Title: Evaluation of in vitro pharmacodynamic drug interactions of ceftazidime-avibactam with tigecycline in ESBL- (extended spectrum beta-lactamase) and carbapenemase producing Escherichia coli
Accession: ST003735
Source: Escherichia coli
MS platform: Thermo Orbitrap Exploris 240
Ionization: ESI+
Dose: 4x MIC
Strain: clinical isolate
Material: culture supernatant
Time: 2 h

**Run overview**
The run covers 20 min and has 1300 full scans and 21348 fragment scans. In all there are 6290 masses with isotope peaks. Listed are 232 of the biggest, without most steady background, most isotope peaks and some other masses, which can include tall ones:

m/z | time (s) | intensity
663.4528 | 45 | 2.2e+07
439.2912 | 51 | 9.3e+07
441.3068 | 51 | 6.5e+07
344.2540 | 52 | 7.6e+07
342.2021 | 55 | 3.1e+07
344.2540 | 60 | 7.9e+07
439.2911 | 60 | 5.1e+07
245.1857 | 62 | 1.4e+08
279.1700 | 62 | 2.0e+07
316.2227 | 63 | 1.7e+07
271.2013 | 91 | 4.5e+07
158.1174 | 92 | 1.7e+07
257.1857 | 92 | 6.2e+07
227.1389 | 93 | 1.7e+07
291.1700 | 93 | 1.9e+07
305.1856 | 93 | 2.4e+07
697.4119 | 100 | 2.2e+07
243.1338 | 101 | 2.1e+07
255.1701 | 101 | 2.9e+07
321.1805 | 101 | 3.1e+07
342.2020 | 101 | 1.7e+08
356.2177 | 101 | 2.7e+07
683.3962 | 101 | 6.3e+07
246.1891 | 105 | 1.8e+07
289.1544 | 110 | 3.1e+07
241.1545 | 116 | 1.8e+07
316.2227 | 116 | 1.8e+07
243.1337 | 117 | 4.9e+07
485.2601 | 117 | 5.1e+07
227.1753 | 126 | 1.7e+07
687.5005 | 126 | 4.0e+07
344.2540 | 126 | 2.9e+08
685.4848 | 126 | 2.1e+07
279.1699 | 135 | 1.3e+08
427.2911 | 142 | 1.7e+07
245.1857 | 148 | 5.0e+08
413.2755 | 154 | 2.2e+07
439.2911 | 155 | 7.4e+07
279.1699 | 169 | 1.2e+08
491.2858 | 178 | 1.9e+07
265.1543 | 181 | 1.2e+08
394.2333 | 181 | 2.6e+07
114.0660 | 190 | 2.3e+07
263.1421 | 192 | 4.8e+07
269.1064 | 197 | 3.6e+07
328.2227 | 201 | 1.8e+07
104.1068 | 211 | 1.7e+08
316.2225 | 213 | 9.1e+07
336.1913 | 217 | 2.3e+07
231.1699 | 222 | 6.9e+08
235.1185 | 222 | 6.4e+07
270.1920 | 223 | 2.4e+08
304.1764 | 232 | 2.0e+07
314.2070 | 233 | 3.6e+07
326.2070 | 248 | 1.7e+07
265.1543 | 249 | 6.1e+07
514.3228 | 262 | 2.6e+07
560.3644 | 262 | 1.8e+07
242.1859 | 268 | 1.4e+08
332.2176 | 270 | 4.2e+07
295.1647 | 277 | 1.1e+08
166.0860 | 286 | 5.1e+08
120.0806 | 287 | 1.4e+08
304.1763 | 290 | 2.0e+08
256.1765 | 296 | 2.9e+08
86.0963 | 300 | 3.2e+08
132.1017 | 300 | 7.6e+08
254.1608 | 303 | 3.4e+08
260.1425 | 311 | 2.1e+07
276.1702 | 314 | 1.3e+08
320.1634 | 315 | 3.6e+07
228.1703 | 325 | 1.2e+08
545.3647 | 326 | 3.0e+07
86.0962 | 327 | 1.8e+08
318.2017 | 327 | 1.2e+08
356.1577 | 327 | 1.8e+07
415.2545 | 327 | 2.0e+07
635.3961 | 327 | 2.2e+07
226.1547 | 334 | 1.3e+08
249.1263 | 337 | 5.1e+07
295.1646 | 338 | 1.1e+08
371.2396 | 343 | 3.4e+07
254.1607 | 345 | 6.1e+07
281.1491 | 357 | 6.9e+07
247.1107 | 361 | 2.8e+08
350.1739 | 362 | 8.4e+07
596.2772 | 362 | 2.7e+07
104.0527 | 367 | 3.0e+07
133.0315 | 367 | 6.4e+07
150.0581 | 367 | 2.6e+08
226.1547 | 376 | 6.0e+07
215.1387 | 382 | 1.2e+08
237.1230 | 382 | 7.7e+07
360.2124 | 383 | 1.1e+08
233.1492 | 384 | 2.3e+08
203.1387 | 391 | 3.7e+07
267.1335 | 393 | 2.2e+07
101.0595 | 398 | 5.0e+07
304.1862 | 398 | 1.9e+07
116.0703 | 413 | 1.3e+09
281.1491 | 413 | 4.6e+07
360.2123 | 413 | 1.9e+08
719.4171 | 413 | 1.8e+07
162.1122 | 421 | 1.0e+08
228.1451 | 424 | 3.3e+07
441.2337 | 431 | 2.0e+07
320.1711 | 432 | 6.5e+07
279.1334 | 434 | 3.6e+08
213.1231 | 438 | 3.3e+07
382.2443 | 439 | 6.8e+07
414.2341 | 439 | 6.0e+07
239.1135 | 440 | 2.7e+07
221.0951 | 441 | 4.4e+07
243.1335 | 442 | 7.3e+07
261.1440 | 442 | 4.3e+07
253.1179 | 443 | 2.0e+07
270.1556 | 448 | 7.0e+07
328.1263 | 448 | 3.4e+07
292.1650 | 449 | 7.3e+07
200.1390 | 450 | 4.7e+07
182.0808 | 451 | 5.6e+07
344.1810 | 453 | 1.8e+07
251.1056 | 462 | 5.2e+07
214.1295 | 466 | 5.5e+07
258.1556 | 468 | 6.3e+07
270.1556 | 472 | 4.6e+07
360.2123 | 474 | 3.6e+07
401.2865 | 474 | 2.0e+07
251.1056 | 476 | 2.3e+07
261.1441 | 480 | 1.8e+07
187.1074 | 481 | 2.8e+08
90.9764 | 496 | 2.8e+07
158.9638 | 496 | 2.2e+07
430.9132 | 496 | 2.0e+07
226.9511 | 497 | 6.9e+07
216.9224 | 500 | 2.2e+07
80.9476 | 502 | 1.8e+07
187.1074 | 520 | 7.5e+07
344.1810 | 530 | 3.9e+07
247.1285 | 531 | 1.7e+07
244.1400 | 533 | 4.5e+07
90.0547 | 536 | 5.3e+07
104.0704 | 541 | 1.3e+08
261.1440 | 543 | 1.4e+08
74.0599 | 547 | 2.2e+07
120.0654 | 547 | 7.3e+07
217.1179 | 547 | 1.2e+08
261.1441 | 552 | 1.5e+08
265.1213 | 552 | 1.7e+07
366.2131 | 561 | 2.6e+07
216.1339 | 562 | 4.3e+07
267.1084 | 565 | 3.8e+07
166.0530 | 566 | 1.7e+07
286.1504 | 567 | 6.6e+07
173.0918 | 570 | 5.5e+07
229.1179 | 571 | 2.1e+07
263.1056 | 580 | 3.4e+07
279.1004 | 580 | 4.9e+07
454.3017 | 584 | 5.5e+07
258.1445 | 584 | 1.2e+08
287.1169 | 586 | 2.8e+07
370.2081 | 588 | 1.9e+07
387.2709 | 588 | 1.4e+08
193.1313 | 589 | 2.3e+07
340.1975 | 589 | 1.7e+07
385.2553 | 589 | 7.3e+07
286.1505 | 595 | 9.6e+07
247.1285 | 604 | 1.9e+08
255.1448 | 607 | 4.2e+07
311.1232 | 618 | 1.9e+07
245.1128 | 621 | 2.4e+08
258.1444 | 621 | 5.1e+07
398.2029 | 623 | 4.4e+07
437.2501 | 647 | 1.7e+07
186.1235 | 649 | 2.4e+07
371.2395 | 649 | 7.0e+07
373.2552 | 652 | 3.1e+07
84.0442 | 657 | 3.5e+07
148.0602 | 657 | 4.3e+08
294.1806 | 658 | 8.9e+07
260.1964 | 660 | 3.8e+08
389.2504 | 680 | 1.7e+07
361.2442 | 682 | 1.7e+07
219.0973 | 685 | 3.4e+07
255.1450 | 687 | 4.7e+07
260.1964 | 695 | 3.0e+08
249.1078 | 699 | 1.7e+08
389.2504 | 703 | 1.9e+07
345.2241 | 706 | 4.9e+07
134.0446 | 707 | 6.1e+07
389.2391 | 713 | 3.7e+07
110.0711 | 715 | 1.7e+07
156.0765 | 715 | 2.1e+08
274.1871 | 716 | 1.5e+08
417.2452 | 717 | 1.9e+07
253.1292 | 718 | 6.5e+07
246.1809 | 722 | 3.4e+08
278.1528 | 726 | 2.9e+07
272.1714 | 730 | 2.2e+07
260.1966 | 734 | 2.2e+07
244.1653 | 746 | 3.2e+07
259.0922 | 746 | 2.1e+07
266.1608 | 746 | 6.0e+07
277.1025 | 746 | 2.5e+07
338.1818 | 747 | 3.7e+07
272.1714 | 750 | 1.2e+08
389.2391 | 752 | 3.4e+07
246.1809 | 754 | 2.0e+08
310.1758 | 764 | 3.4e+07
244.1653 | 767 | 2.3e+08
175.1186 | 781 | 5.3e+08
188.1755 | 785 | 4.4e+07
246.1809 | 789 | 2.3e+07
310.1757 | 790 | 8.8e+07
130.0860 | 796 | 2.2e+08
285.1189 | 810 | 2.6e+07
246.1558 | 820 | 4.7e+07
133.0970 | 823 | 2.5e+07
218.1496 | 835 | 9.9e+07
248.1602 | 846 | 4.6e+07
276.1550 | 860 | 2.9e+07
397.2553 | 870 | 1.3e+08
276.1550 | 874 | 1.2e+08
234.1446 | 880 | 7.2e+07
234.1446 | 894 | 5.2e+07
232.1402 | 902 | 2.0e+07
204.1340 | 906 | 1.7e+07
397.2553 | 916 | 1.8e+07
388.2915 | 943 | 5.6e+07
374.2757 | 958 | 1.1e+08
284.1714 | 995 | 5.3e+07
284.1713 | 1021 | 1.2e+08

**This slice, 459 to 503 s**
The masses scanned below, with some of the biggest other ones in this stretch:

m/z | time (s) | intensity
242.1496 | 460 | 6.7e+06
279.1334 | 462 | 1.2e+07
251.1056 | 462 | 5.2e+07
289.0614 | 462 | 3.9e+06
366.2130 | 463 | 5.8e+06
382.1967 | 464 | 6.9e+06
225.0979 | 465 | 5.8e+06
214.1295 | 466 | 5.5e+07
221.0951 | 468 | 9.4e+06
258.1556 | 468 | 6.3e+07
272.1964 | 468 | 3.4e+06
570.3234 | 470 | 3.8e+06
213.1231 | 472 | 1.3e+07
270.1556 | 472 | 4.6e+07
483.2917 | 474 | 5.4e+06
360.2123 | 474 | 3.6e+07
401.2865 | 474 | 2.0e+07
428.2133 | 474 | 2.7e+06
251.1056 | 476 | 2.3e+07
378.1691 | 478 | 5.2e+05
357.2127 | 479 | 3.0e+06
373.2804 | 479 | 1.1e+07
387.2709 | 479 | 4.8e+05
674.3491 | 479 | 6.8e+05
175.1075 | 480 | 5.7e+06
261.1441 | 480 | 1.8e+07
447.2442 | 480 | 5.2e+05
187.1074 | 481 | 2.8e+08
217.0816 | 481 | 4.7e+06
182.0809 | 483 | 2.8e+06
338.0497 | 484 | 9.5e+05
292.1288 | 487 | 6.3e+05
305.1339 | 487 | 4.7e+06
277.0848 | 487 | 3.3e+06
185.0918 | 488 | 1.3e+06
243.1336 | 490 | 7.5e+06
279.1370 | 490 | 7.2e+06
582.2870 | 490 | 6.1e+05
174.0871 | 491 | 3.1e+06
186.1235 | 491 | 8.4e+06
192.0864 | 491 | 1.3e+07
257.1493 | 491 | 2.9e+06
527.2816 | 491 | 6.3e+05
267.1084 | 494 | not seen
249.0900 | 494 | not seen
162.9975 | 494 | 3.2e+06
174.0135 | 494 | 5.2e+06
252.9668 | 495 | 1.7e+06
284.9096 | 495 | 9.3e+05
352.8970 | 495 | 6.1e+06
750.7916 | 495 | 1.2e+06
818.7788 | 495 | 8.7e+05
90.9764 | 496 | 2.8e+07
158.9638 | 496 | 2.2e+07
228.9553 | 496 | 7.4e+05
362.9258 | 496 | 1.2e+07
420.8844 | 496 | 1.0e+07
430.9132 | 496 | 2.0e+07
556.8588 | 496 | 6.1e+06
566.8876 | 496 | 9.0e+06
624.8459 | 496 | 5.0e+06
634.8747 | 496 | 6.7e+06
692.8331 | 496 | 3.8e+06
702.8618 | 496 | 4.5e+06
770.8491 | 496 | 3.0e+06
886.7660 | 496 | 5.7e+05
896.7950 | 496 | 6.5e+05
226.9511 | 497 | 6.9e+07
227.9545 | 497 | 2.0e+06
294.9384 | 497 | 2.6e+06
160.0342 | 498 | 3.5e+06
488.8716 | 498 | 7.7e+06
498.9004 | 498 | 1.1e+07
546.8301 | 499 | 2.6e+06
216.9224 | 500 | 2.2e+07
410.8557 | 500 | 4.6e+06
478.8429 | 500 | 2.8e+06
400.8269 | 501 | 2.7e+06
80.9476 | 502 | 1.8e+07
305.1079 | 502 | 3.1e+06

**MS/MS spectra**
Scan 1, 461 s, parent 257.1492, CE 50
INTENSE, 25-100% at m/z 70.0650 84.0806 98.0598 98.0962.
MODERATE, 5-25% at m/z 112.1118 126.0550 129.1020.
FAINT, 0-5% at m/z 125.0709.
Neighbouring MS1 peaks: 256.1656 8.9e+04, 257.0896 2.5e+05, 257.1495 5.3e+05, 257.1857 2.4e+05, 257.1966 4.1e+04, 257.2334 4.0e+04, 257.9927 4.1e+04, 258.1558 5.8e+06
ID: Ion C12H21N2O4+, likely [M+H]+ of C12H20N2O4; structure open. (p = 0.75) Likely class: Carboxylic acids and derivatives. The spectrum may be mixed.
Structure candidates for C12H20N2O4 [M+H]+, most likely first:
CCC(C)C(NC(=O)CN1CCCC1=O)C(=O)O 0.10
CC(C)CC(NC(=O)C1CCCN1C=O)C(=O)O (in silico) 0.06
CCC(C)C(NC(=O)C1CCCN1C=O)C(=O)O (in silico) 0.05
CC(C)CC(NC(=O)CN1CCCC1=O)C(=O)O 0.03
something else 0.76
Peaks:
70.0650 = C4H8N+
84.0806 = C5H10N+
98.0598 = C5H8NO+
98.0962 = C6H12N+
112.1118 = C7H14N+
125.0709 = C6H9N2O+
126.0550 = C6H8NO2+
129.1020 = C6H13N2O+

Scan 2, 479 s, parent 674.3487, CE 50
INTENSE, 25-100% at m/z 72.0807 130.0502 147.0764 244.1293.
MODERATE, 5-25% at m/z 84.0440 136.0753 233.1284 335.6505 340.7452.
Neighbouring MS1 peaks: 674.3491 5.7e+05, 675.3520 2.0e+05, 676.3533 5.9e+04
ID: Tentatively CC(N)C(=O)NC(C(=O)N1CCCC1C(=O)NC(Cc1ccc(O)cc1)C(=O)N1CCCC1C(=O)NC(CCC(N)=O)C(=O)O)C(C)C or a related isomer (C32H47N7O9, [M+H]+). (p = 0.52).
Structure candidates for C32H47N7O9 [M+H]+, most likely first:
CC(N)C(=O)NC(C(=O)N1CCCC1C(=O)NC(Cc1ccc(O)cc1)C(=O)N1CCCC1C(=O)NC(CCC(N)=O)C(=O)O)C(C)C 0.30
something else 0.70
Peaks:
72.0807 = C4H10N+
84.0440 = C4H6NO+
130.0502 = C5H8NO3+
136.0753 = C8H10NO+
147.0764 = C5H11N2O3+
233.1284 = C13H17N2O2+

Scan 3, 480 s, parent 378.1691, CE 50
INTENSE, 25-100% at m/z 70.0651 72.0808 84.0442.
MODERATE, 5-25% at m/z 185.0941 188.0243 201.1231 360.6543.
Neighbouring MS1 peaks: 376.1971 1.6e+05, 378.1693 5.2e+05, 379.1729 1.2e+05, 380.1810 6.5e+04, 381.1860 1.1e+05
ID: Tentatively Glu-Val-Met, CSCCC(NC(=O)C(NC(=O)C(N)CCC(=O)O)C(C)C)C(=O)O or a related isomer (C15H27N3O6S, [M+H]+). (p = 0.52).
Structure candidates for C15H27N3O6S [M+H]+, most likely first:
Glu-Val-Met, CSCCC(NC(=O)C(NC(=O)C(N)CCC(=O)O)C(C)C)C(=O)O 0.50
something else 0.50
Peaks:
70.0651 = C4H8N+
72.0808 = C4H10N+
84.0442 = C4H6NO+
185.0941 = C11H11N3+•
201.1231 = C9H17N2O3+

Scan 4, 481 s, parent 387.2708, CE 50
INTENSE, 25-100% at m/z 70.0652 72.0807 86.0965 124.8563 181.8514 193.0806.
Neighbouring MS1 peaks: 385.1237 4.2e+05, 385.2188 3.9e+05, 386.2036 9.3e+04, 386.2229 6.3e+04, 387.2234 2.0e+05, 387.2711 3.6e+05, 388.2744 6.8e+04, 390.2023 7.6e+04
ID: Best ion formula, uncertain: C17H35N6O4+. (p = 0.61).
Peaks:
70.0652 = C4H8N+
72.0807 = C4H10N+
86.0965 = C5H12N+

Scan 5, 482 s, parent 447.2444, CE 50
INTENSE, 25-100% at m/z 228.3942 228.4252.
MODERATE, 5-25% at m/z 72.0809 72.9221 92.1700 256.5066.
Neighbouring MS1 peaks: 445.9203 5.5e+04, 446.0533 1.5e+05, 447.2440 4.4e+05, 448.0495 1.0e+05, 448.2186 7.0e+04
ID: Ion formula C19H35N4O8+; adduct and structure open. A better scan would help confirm this. Much of the strong signal is not assigned to this ion.

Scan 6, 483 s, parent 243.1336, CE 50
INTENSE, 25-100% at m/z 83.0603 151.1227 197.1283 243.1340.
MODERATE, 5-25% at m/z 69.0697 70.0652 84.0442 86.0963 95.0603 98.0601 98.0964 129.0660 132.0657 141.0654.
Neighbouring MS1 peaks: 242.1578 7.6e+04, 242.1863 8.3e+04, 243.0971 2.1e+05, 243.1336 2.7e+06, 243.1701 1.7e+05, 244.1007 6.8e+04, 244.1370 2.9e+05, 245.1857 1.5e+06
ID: Ion formula C11H19N2O4+; adduct and structure open. (p = 1.00). Likely class: Carboxylic acids and derivatives. May be an in-source fragment.
Peaks:
69.0697 = C5H9+
70.0652 = C4H8N+
83.0603 = C4H7N2+
84.0442 = C4H6NO+
86.0963 = C5H12N+
95.0603 = C5H7N2+
98.0601 = C5H8NO+
98.0964 = C6H12N+
129.0660 = C5H9N2O2+
132.0657 = C5H10NO3+
141.0654 = C6H9N2O2+
151.1227 = C9H15N2+ (C2H4O4 lost)
197.1283 = C10H17N2O2+ (CH2O2 lost)
243.1340 = C11H19N2O4+ precursor

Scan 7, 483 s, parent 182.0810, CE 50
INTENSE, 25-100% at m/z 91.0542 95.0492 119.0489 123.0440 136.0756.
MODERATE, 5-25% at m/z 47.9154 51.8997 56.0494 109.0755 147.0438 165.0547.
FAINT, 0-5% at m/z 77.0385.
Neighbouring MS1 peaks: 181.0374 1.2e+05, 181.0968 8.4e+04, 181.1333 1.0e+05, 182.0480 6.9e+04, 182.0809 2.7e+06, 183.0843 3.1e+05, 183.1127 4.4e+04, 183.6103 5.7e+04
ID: [M+H]+, C9H11NO3, c1cc(CC(N)C(=O)O)ccc1O, Tyrosine [level 2]. Belongs to Organic acids and derivatives > Carboxylic acids and derivatives.
Peaks:
77.0385 = C6H5+
91.0542 = C7H7+ (C2H5NO3 lost)
95.0492 = C6H7O+ (C3H5NO2 lost)
119.0489 = C8H7O+ (CH5NO2 lost)
123.0440 = C7H7O2+ (C2H5NO lost)
136.0756 = C8H10NO+ (CH2O2 lost)
147.0438 = C9H7O2+ (H2O + NH3 lost)
165.0547 = C9H9O3+ (NH3 lost)

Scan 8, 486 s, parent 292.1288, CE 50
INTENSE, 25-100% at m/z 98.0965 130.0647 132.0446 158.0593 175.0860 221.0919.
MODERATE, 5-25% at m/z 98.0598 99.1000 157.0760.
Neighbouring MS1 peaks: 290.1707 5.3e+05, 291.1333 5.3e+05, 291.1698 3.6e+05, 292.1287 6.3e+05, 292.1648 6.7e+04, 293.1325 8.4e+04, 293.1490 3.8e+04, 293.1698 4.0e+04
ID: Ion C14H18N3O4+, likely [M+H]+ of C14H17N3O4; structure open. (p = 0.78). Likely class: Carboxylic acids and derivatives.
Structure candidates for C14H17N3O4 [M+H]+, most likely first:
CC(N)C(=O)NC(CC1C(=O)Nc2ccccc21)C(=O)O (in silico) 0.06
CC(NC(=O)C(N)CC1C(=O)Nc2ccccc21)C(=O)O (in silico) 0.04
something else 0.90
Peaks:
98.0598 = C5H8NO+
98.0965 = C6H12N+
130.0647 = C9H8N+
132.0446 = C8H6NO+
157.0760 = C10H9N2+
158.0593 = C10H8NO+
175.0860 = C10H11N2O+
221.0919 = C11H13N2O3+ (C3H5NO lost)

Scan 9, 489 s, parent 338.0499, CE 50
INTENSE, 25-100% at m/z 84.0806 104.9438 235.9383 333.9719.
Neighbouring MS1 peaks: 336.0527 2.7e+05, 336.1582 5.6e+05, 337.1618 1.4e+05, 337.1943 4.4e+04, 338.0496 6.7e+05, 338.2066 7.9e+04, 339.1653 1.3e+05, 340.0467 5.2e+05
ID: Reads as inorganic or metal-containing ion. (p = 0.65)

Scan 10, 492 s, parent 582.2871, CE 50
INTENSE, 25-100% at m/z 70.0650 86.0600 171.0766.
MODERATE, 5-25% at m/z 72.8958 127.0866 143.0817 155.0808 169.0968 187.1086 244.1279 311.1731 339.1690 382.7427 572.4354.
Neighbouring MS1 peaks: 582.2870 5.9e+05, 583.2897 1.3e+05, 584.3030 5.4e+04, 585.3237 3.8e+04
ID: Tentative formulas, best first: C25H40N7O9+ 0.10. Fragments with one fitting formula: 171.0766 C7H11N2O3+, 169.0968 C8H13N2O2+, 143.0817 C6H11N2O2+, 127.0866 C6H11N2O+, 86.0600 C4H8NO+, 70.0650 C4H8N+.

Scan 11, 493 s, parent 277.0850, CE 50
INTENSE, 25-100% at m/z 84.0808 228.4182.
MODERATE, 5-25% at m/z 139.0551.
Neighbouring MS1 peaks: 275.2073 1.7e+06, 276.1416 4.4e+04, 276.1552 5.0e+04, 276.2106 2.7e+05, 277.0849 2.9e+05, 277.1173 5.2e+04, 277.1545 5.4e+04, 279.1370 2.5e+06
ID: Best ion formula, uncertain: C10H17N2O5S+. A better scan would help confirm this. Much of the strong signal is not assigned to this ion.

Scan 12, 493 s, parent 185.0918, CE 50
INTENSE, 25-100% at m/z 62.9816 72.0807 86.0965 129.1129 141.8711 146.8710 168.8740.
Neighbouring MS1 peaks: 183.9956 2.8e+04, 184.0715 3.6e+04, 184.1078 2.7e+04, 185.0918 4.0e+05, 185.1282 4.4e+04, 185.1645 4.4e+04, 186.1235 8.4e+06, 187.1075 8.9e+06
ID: Ion formula C8H13N2O3+; adduct and structure open. A better scan would help confirm this.

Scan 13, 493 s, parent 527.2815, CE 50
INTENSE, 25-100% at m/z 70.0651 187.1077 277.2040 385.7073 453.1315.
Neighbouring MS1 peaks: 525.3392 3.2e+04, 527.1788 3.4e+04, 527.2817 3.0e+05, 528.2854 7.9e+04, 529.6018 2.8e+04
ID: Ion C23H39N6O8+, likely [M+H]+ of C23H38N6O8; structure open. A better scan would help confirm this. (p = 0.81).
Peaks:
70.0651 = C4H8N+
187.1077 = C8H15N2O3+
277.2040 = C17H27NO2+•

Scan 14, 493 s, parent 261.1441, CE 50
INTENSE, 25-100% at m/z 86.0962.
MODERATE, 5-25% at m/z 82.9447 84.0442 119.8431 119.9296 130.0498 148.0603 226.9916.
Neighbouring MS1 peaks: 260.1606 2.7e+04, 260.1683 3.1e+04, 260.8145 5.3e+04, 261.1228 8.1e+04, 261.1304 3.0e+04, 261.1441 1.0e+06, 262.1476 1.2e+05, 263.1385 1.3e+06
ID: Likely Leu-Glu, CC(C)CC(N)C(=O)NC(CCC(=O)O)C(=O)O or a close isomer (C11H20N2O5, [M+H]+). (p = 0.87). Likely class: Carboxylic acids and derivatives.
Peaks:
84.0442 = C4H6NO+
86.0962 = C5H12N+
130.0498 = C5H8NO3+
148.0603 = C5H10NO4+

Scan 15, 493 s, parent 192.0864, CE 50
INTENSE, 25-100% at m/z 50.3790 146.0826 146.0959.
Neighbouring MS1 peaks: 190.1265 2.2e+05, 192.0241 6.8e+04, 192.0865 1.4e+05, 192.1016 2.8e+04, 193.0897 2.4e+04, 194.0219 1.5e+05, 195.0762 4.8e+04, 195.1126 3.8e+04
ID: Ion formula C7H14NO5+; adduct and structure open. A better scan would help confirm this. Much of the strong signal is not assigned to this ion.

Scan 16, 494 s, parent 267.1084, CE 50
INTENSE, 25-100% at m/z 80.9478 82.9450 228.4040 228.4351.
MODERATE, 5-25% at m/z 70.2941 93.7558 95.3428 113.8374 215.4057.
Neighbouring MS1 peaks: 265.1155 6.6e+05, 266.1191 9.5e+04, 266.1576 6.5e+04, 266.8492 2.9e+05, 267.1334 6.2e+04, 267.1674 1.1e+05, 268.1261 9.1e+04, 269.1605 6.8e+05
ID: Ion formula C11H15N4O4+; adduct and structure open. A better scan would help confirm this. Much of the strong signal is not assigned to this ion.

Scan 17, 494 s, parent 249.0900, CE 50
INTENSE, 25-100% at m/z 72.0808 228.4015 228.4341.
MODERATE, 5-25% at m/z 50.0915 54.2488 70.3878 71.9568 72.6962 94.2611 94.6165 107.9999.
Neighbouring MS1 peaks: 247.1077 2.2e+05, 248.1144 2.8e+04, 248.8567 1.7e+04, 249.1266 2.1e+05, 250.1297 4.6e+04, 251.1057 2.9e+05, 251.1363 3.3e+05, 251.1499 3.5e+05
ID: Best ion formula, uncertain: C9H17N2O4S+. Much of the strong signal is not assigned to this ion.

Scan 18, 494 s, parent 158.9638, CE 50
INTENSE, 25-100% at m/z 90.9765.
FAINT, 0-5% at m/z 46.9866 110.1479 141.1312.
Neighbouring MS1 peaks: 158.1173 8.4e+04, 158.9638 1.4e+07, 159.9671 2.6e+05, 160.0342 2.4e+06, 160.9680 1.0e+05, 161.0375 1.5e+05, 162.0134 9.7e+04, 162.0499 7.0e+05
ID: Reads as salt cluster ion. (p = 0.65)

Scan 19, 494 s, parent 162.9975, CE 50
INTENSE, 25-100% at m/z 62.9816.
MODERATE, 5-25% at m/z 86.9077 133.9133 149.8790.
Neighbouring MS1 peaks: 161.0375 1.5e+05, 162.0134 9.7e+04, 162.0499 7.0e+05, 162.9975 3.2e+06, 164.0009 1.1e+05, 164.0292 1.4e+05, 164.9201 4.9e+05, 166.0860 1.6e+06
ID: Reads as inorganic or metal-containing ion. (p = 0.65)

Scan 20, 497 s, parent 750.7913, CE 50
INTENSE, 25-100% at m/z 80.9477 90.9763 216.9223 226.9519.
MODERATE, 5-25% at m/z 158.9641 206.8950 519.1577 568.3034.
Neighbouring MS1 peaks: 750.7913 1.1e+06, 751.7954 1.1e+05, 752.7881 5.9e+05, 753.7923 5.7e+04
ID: Reads as salt cluster ion (C9H9O18Cl2Na12+). (p = 0.92)

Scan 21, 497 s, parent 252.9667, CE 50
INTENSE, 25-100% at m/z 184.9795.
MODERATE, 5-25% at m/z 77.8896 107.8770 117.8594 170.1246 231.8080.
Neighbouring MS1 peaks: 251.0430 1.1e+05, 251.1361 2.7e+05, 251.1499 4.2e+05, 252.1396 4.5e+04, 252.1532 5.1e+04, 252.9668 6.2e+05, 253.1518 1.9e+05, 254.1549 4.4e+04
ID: Reads as inorganic or metal-containing ion. (p = 0.65)

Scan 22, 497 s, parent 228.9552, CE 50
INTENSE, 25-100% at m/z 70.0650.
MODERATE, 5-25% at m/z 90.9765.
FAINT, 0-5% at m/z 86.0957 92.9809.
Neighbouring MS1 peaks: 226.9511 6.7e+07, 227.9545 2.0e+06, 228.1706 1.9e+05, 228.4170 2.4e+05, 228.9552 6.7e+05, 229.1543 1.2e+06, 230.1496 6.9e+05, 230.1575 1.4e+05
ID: Reads as inorganic or metal-containing ion. A better scan would help confirm this. (p = 0.78) The spectrum may be mixed.

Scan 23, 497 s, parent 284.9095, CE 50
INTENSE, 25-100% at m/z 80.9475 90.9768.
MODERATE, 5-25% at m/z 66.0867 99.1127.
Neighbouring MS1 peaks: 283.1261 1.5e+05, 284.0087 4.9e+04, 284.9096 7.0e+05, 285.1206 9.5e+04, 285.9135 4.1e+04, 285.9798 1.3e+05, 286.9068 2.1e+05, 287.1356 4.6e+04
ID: Reads as inorganic or metal-containing ion. (p = 0.80)

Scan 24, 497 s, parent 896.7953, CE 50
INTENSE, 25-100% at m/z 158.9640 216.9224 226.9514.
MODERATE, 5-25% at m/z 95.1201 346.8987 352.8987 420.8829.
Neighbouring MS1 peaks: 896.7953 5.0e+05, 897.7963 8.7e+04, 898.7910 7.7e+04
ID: Reads as salt cluster ion (C12H12O24ClNa14+). (p = 0.86)

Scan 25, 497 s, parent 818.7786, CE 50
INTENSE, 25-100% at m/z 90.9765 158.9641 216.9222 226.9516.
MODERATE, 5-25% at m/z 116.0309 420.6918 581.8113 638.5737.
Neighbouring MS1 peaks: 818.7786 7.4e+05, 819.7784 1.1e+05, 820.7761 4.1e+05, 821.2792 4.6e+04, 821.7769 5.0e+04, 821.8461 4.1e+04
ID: Reads as salt cluster ion (C10H10O20Cl2Na13+). (p = 0.88)

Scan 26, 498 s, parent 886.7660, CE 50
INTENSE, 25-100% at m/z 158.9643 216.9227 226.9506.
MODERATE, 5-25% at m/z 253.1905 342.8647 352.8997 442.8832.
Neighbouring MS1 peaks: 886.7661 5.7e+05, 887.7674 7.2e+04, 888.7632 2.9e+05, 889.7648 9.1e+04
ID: Reads as salt cluster ion (C11H11O22Cl2Na14+). (p = 0.91)

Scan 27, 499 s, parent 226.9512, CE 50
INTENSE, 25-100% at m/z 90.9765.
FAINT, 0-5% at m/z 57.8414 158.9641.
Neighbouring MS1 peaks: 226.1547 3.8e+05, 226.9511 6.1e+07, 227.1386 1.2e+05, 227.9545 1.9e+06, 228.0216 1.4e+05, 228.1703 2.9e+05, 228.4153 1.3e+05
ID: Reads as salt cluster ion. (p = 0.97)

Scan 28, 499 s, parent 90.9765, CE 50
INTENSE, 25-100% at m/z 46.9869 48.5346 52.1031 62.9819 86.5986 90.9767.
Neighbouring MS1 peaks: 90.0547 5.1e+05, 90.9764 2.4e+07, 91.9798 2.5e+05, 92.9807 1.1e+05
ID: Reads as salt cluster ion. A better scan would help confirm this. (p = 0.78)

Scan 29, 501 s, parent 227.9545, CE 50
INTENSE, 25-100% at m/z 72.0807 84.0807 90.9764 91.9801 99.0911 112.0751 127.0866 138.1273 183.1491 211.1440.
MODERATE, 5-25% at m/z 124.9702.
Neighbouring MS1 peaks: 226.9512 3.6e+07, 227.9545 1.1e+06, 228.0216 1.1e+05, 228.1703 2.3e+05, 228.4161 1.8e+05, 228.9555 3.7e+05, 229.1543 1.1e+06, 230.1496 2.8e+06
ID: Reads as inorganic or metal-containing ion. A better scan would help confirm this. (p = 0.78)

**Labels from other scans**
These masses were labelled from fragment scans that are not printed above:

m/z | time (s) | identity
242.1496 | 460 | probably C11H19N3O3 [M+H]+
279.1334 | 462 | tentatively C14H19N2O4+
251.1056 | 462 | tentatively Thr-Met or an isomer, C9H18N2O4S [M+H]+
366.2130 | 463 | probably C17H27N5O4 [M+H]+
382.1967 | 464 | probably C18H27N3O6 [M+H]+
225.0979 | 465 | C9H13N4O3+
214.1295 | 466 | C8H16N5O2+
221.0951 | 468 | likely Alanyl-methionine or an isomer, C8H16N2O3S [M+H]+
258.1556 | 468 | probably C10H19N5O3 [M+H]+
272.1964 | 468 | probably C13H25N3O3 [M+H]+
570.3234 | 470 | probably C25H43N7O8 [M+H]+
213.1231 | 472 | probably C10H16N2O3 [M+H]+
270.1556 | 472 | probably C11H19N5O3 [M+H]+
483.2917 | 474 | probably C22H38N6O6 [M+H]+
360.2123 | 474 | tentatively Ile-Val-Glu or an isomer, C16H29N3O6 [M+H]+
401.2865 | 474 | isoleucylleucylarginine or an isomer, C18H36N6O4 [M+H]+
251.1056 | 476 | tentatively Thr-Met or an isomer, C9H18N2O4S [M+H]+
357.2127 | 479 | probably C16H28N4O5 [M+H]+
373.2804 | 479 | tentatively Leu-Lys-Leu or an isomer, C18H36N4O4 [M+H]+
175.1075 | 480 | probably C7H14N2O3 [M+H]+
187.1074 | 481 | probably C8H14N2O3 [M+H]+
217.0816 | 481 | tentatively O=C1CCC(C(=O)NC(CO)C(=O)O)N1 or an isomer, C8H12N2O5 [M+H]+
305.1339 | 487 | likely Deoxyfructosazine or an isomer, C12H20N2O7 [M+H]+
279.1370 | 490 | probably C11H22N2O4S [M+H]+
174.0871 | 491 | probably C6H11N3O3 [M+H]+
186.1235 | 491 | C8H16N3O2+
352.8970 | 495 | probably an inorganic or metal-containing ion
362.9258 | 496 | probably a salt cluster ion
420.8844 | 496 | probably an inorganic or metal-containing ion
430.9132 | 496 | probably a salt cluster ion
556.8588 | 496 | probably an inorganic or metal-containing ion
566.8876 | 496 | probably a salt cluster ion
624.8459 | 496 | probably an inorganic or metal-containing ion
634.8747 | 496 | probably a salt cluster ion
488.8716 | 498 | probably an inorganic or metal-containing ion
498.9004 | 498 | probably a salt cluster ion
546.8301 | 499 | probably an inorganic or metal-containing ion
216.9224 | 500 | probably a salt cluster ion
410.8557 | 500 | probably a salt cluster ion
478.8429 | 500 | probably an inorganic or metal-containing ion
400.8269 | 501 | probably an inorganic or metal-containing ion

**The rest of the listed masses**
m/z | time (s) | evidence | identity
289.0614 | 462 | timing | probably [M+K]+ of the molecule that gives 251.1056 (tentatively Thr-Met or an isomer)
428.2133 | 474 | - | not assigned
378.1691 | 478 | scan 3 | tentatively Glu-Val-Met or an isomer, C15H27N3O6S [M+H]+
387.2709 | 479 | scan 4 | tentatively C17H35N6O4+
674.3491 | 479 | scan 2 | tentatively CC(N)C(=O)NC(C(=O)N1CCCC1C(=O)NC(Cc1ccc(O)cc1)C(=O)N1CCCC1C(=O)NC(CCC(N)=O)C(=O)O)C(C)C or an isomer, C32H47N7O9 [M+H]+
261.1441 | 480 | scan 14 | likely Leu-Glu or an isomer, C11H20N2O5 [M+H]+
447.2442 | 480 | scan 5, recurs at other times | probably C19H35N4O8+ (the spectrum may be mixed) (perhaps background, or a peak's tail)
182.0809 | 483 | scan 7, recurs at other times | putatively Tyrosine, C9H11NO3 [M+H]+ (perhaps background, or a peak's tail)
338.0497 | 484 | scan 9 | probably an inorganic or metal-containing ion
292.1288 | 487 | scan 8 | probably C14H17N3O4 [M+H]+
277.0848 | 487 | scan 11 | tentatively C10H17N2O5S+ (the spectrum may be mixed)
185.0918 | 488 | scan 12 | probably C8H13N2O3+
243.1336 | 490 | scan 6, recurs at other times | C11H19N2O4+ (perhaps background, or a peak's tail)
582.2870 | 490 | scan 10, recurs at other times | not assigned (perhaps background, or a peak's tail)
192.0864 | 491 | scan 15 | probably C7H14NO5+ (the spectrum may be mixed)
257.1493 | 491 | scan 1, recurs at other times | probably C12H20N2O4 [M+H]+ (the spectrum may be mixed) (perhaps background, or a peak's tail)
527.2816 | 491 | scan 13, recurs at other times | probably C23H38N6O8 [M+H]+ (perhaps background, or a peak's tail)
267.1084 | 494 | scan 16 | probably C11H15N4O4+ (the spectrum may be mixed) (not in the survey scan, so doubtful)
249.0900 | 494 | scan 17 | tentatively C9H17N2O4S+ (the spectrum may be mixed) (not in the survey scan, so doubtful)
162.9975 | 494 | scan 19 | probably an inorganic or metal-containing ion
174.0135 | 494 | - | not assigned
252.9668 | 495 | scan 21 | probably an inorganic or metal-containing ion
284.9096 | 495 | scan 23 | probably an inorganic or metal-containing ion
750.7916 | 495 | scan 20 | probably a salt cluster ion
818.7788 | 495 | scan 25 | probably a salt cluster ion
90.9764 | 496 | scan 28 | probably a salt cluster ion
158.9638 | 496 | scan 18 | probably a salt cluster ion
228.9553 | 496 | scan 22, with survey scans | probably an isotope peak of 226.9511
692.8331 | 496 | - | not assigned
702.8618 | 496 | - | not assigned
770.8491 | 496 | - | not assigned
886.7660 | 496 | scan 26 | probably a salt cluster ion
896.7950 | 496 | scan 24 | probably a salt cluster ion
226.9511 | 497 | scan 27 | probably a salt cluster ion
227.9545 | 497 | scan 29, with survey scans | probably an isotope peak of 226.9511
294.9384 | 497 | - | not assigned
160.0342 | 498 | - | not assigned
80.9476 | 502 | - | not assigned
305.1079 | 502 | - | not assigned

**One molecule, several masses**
- At 462 s, 2 masses probably come from one molecule, tentatively Thr-Met or an isomer (C9H18N2O4S): 251.1056 [M+H]+ and 289.0614 [M+K]+.